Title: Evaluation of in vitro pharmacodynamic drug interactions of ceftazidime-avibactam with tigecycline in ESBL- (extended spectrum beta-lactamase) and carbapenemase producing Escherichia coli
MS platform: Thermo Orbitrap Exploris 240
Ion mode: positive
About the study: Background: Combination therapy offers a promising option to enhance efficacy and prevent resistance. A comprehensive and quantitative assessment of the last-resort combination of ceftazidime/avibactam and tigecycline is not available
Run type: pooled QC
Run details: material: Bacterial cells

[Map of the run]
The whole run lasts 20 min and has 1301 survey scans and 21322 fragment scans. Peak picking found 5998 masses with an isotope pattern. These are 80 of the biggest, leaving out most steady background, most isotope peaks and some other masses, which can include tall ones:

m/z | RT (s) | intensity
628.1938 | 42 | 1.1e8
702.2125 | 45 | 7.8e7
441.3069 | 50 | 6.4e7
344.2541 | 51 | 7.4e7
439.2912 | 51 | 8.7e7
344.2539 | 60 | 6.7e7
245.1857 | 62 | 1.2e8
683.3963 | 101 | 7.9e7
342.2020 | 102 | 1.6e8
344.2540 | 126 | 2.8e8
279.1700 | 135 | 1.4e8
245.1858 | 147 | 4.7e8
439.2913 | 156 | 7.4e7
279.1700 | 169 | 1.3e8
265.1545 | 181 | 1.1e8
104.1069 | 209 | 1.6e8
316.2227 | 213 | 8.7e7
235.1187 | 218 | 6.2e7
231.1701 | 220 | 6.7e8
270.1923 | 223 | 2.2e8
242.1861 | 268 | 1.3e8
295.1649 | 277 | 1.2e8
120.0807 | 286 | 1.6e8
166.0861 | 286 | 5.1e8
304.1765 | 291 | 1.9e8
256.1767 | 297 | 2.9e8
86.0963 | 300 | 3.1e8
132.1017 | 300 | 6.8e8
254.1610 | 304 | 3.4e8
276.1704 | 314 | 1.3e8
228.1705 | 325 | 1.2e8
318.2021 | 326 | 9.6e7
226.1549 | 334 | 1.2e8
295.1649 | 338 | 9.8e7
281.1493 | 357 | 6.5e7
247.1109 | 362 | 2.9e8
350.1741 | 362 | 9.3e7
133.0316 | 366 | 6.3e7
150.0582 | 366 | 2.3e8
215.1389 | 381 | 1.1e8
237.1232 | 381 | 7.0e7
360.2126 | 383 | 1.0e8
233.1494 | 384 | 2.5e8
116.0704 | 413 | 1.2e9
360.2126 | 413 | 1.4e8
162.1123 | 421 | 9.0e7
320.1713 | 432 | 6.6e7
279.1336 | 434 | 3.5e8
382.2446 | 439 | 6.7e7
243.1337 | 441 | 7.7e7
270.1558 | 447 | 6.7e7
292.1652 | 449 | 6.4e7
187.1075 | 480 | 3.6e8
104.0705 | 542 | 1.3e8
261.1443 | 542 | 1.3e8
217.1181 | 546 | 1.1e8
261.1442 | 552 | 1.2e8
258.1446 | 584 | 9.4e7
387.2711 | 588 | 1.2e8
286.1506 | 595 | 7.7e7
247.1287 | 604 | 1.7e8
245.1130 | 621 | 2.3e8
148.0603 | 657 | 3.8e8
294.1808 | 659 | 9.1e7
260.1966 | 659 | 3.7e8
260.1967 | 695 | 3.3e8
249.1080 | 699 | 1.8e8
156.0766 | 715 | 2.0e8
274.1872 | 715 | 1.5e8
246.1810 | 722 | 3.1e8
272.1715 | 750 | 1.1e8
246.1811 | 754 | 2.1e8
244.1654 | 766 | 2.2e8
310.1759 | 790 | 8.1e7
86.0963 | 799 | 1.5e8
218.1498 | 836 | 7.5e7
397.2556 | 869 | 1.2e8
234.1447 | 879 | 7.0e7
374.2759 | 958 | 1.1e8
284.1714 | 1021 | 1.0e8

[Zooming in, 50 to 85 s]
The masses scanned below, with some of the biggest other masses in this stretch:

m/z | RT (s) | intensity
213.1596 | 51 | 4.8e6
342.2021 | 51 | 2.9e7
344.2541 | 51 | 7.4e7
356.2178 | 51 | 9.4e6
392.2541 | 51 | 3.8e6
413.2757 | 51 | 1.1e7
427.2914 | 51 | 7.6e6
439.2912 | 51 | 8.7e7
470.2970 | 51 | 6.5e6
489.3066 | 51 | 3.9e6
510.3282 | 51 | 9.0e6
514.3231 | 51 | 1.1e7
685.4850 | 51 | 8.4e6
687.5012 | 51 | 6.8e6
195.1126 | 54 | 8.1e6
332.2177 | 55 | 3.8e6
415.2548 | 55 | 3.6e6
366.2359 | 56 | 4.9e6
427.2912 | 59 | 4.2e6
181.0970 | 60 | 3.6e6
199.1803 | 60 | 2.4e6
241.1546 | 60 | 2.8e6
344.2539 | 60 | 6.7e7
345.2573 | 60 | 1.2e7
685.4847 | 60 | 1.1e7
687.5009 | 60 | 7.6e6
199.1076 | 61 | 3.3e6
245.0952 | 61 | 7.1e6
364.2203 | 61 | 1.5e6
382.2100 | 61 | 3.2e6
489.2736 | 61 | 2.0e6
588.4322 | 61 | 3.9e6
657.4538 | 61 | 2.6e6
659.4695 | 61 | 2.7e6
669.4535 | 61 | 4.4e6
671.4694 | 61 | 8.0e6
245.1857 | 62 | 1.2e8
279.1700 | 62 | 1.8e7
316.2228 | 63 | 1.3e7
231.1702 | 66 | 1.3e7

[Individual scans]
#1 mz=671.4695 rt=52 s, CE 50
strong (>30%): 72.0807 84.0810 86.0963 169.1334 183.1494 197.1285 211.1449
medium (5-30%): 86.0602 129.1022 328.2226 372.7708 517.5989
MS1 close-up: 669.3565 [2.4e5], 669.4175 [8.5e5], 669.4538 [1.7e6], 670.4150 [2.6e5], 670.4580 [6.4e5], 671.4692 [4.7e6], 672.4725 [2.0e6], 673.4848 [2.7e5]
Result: Candidate ion formulas, none certain: C33H63N6O8+, score 0.81. Top candidate: [M+H]+ of C33H62N6O8. Assuming C33H63N6O8+: peaks explained: 328.2226 C16H30N3O4+, 211.1449 C11H19N2O2+, 197.1285 C10H17N2O2+, 183.1494 C10H19N2O+, 169.1334 C9H17N2O+, 129.1022 C6H13N2O+, 86.0963 C5H12N+, 86.0602 C4H8NO+, 84.0810 C5H10N+, 72.0807 C4H10N+.

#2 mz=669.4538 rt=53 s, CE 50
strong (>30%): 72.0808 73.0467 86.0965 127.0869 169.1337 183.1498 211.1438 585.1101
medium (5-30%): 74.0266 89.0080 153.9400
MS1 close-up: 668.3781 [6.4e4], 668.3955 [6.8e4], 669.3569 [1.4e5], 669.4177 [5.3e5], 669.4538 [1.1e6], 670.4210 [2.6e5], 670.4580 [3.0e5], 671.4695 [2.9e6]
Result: Ion formula probably C33H61N6O8+. Confidence 0.72.
Annotated peaks: 211.1438: C11H19N2O2+; 183.1498: C10H19N2O+; 169.1337: C9H17N2O+; 127.0869: C6H11N2O+; 86.0965: C5H12N+; 72.0808: C4H10N+

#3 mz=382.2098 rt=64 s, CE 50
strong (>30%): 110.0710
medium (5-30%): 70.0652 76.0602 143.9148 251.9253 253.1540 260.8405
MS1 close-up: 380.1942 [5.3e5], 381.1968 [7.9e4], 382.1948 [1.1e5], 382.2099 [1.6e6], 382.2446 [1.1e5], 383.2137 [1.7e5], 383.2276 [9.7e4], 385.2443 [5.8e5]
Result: Tentatively Leu-Ile-Val, CCC(C)C(NC(=O)C(N)CC(C)C)C(=O)NC(C(=O)O)C(C)C or a related isomer (C17H33N3O4, [M+K]+). Another ion of the same compound would help confirm this. Confidence 0.51.
Annotated peaks: 253.1540: C13H21N2O3+; 110.0710: C5H8N3+; 70.0652: C4H8N+

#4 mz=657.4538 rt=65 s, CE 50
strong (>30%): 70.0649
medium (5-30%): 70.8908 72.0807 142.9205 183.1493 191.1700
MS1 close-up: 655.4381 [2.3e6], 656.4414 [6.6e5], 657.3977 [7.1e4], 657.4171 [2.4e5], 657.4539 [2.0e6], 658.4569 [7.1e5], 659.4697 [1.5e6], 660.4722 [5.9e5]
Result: By mass alone: 72.0807 C4H10N+, 70.0649 C4H8N+. Often a marker: 70.0649 (proline immonium); isomers are possible.

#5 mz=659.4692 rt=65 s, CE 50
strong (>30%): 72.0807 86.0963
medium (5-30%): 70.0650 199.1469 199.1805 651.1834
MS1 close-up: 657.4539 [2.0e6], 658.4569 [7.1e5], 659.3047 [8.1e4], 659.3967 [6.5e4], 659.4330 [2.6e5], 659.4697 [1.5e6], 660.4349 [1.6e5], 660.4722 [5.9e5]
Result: Ion formula probably C32H63N6O8+. Confidence 0.84.
Annotated peaks: 199.1805: C11H23N2O+; 86.0963: C5H12N+; 72.0807: C4H10N+; 70.0650: C4H8N+
Ranked candidates for C16H31N3O4 [2M+H]+: Val-Leu-Val, CC(C)CC(NC(=O)C(N)C(C)C)C(=O)NC(C(=O)O)C(C)C (0.18); Val-Val-Ile, CCC(C)C(NC(=O)C(NC(=O)C(N)C(C)C)C(C)C)C(=O)O (0.08); Val-Ile-Val, CCC(C)C(NC(=O)C(N)C(C)C)C(=O)NC(C(=O)O)C(C)C (0.05); Val-Val-Leu, CC(C)CC(NC(=O)C(NC(=O)C(N)C(C)C)C(C)C)C(=O)O (0.04); other (0.65)

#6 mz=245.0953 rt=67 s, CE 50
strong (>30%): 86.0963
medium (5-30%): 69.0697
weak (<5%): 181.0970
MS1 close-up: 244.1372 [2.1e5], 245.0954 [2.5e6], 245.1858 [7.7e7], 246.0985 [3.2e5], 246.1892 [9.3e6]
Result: C10H17N2O3S+; most likely C10H16N2O3S as [M+H]+. No structure assigned. Confidence 0.76. Likely class: Carboxylic acids and derivatives. The spectrum may be mixed.
Annotated peaks: 181.0970: C9H13N2O2+; 86.0963: C5H12N+; 69.0697: C5H9+
Ranked candidates for C10H16N2O3S [M+H]+: Cyclo(L-Pro-OMet), C[S+]([O-])CCC1NC(=O)C2CCCN2C1=O (0.15); other (0.85)

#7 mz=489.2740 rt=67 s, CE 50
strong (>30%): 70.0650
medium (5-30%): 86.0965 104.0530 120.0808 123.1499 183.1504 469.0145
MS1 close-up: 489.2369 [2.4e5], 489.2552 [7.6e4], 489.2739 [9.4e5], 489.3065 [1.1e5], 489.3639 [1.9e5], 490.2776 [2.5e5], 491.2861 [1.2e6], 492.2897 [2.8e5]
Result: Candidate ion formulas, none certain: C31H38FN2S+, score 0.37; C30H37N2O4+, score 0.33. By mass alone: 120.0808 C8H10N+, 86.0965 C5H12N+, 70.0650 C4H8N+. Often a marker: 86.0965 (leucine or isoleucine immonium), 70.0650 (proline immonium); isomers are possible.

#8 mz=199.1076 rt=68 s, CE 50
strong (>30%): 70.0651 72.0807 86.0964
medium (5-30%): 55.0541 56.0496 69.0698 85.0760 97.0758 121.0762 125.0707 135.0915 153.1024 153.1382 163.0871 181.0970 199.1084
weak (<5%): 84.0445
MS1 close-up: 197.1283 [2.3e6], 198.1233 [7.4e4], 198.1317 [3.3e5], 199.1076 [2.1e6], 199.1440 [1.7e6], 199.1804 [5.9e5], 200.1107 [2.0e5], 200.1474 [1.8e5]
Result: C9H15N2O3+; most likely C9H14N2O3 as [M+H]+. No structure assigned. Confidence 0.87. The spectrum may be mixed.
Annotated peaks: 199.1084: C9H15N2O3+ (precursor); 181.0970: C9H13N2O2+; 163.0871: C9H11N2O+; 153.1024: C8H13N2O+; 135.0915: C8H11N2+; 125.0707: C6H9N2O+; 121.0762: C7H9N2+; 97.0758: C5H9N2+; 86.0964: C5H12N+; 85.0760: C4H9N2+; 72.0807: C4H10N+; 70.0651: C4H8N+; 69.0698: C5H9+; 56.0496: C3H6N+; 55.0541: C4H7+

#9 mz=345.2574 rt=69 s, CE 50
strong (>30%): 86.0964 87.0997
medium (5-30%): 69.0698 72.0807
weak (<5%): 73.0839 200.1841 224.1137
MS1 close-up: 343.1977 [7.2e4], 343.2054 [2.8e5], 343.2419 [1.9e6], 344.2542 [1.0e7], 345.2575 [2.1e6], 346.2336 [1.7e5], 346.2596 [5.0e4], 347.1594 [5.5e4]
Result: Tentatively Leu-Ile-Val, CCC(C)C(NC(=O)C(N)CC(C)C)C(=O)NC(C(=O)O)C(C)C or a related isomer (C17H33N3O4, [M+H]+). The selected precursor is its M+1 isotope peak. Confidence 0.51.

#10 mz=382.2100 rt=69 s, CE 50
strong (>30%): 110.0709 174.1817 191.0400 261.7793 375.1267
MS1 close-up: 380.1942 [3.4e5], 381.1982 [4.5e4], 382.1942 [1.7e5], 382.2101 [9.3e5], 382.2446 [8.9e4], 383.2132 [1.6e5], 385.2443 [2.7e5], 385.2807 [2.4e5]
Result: Composition C17H33KN3O4+; not identified further. Another ion of the same compound would help confirm this. Some main peaks are unassigned, so the spectrum may be mixed.

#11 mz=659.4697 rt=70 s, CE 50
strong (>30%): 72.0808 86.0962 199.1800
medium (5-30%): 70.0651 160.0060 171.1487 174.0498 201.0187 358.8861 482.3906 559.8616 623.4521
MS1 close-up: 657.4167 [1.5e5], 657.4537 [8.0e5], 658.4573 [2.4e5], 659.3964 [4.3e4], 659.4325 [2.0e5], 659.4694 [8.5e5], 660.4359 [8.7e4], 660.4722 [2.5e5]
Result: Ion formula probably C32H63N6O8+. Confidence 0.84.
Annotated peaks: 482.3906: C22H52N5O6+; 199.1800: C11H23N2O+; 171.1487: C9H19N2O+; 86.0962: C5H12N+; 72.0808: C4H10N+; 70.0651: C4H8N+
Ranked candidates for C16H31N3O4 [2M+H]+: Val-Leu-Val, CC(C)CC(NC(=O)C(N)C(C)C)C(=O)NC(C(=O)O)C(C)C (0.18); Val-Val-Ile, CCC(C)C(NC(=O)C(NC(=O)C(N)C(C)C)C(C)C)C(=O)O (0.08); Val-Ile-Val, CCC(C)C(NC(=O)C(N)C(C)C)C(=O)NC(C(=O)O)C(C)C (0.05); Val-Val-Leu, CC(C)CC(NC(=O)C(NC(=O)C(N)C(C)C)C(C)C)C(=O)O (0.04); other (0.65)

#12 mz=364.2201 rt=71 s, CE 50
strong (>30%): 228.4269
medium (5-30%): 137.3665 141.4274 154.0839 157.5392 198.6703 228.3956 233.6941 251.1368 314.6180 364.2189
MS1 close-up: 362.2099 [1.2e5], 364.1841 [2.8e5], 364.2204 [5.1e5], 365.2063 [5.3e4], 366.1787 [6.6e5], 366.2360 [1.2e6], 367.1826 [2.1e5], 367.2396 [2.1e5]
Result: Ion formula probably C17H31N3NaO4+. This scan alone may not settle the call. Some main peaks are unassigned, so the spectrum may be mixed.

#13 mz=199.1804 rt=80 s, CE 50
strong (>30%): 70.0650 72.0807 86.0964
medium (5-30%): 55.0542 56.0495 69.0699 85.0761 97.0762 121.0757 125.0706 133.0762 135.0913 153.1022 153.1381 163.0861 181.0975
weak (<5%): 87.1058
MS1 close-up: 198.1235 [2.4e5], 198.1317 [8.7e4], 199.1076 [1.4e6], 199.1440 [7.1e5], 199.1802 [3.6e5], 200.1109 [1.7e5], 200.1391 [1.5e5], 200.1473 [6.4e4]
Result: This mass peaks at the same time as that of scan 5, which has this ion among its fragments, so it may be a piece formed before the scan. Going by this scan only: Composition C11H23N2O+; not identified further. Confidence 0.94.
Annotated peaks: 153.1381: C9H17N2+; 97.0762: C5H9N2+; 86.0964: C5H12N+; 85.0761: C4H9N2+; 72.0807: C4H10N+; 70.0650: C4H8N+; 69.0699: C5H9+; 56.0495: C3H6N+; 55.0542: C4H7+

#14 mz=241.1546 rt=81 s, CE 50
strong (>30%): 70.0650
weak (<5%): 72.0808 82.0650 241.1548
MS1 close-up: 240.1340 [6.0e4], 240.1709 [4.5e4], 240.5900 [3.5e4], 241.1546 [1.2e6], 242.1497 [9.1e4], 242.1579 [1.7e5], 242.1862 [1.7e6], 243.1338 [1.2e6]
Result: C12H21N2O3+; most likely C12H20N2O3 as [M+H]+. No structure assigned. Confidence 0.74. Likely class: Carboxylic acids and derivatives.
Annotated peaks: 241.1548: C12H21N2O3+ (precursor); 72.0808: C4H10N+; 70.0650: C4H8N+
Ranked candidates for C12H20N2O3 [M+H]+: O=C(NC1(C(=O)O)CCCCC1)C1CCCN1 (0.41); other (0.59)

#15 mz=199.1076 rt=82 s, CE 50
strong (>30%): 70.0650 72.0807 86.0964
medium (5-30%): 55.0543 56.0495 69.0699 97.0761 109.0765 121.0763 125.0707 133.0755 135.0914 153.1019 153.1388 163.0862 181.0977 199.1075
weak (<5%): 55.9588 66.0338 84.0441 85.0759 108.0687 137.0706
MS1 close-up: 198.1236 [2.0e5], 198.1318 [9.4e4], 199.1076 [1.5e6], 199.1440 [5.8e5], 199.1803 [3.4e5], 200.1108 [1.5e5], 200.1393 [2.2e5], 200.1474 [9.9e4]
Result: Composition C9H15N2O3+; not identified further. Confidence 1.00.
Annotated peaks: 199.1075: C9H15N2O3+ (precursor); 181.0977: C9H13N2O2+; 163.0862: C9H11N2O+; 153.1019: C8H13N2O+; 137.0706: C7H9N2O+; 135.0914: C8H11N2+; 133.0755: C8H9N2+; 125.0707: C6H9N2O+; 121.0763: C7H9N2+; 109.0765: C6H9N2+; 97.0761: C5H9N2+; 86.0964: C5H12N+; 85.0759: C4H9N2+; 84.0441: C4H6NO+; 72.0807: C4H10N+; 70.0650: C4H8N+; 69.0699: C5H9+; 66.0338: C4H4N+; 56.0495: C3H6N+; 55.0543: C4H7+

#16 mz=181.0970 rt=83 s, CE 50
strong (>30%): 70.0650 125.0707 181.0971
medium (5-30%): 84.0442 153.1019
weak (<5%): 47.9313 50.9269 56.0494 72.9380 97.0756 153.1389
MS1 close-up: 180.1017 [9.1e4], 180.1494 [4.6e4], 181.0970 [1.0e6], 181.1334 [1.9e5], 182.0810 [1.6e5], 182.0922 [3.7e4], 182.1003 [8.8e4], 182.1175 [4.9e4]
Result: This mass peaks at the same time as that of scan 8, and together they fit one molecule, C9H14N2O3, as [M+H]+ there and [M+H-H2O]+ here. So this ion is probably C9H13N2O2+.
Annotated peaks: 181.0971: C9H13N2O2+ (precursor); 153.1019: C8H13N2O+; 125.0707: C6H9N2O+; 97.0756: C5H9N2+; 84.0442: C4H6NO+; 70.0650: C4H8N+; 56.0494: C3H6N+

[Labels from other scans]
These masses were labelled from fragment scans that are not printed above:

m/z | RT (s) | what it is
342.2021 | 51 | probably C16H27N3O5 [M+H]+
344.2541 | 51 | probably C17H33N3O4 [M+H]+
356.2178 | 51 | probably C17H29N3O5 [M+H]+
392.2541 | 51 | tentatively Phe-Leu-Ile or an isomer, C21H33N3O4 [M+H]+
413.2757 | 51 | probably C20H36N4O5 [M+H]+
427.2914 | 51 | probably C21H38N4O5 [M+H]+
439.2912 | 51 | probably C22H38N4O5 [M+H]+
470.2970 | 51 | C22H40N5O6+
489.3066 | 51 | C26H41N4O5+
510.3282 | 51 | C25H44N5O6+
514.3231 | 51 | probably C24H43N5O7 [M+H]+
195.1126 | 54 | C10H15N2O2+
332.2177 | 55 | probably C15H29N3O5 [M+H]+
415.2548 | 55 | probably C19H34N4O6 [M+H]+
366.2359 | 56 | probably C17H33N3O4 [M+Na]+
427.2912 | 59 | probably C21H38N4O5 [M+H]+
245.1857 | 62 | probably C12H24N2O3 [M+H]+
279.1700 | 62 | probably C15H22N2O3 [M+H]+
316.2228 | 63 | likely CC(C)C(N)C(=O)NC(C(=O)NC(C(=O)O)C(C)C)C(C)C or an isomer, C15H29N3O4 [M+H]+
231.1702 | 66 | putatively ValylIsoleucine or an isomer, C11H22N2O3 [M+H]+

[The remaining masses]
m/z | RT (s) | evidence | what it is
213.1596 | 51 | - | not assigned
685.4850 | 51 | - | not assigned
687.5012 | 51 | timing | probably [2M+H]+ of the molecule that gives 344.2541 (C17H33N3O4)
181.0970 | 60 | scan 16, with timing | probably [M+H-H2O]+ of the molecule that gives 199.1076 (C9H14N2O3)
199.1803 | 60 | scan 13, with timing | C11H23N2O+, probably an in-source fragment of the molecule that gives 659.4695 (tentatively C32H63N6O8+)
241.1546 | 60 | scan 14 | probably C12H20N2O3 [M+H]+
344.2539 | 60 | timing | probably [M+H]+ of the molecule that gives 382.2100 (tentatively Leu-Ile-Val or an isomer)
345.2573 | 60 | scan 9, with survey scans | probably an isotope peak of 344.2539
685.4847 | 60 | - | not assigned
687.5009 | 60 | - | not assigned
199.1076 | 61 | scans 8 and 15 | probably C9H14N2O3 [M+H]+ (the spectrum may be mixed)
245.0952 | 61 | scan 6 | probably C10H16N2O3S [M+H]+ (the spectrum may be mixed)
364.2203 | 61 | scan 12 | tentatively C17H31N3NaO4+ (the spectrum may be mixed)
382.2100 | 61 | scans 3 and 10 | tentatively Leu-Ile-Val or an isomer, C17H33N3O4 [M+K]+
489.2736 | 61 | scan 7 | not assigned
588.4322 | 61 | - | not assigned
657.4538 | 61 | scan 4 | not assigned
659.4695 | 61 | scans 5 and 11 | tentatively C32H63N6O8+
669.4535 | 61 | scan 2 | tentatively C33H61N6O8+
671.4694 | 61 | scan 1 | not assigned

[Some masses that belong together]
- At 51 s, 2 masses probably come from one molecule, C17H33N3O4: 344.2541 [M+H]+ and 687.5012 [2M+H]+.
- At 61 s, 2 masses probably come from one molecule, tentatively Leu-Ile-Val or an isomer (C17H33N3O4): 382.2100 [M+K]+ and 344.2539 [M+H]+.
- At 61 s, 2 masses probably come from one molecule, C9H14N2O3: 199.1076 [M+H]+ and 181.0970 [M+H-H2O]+.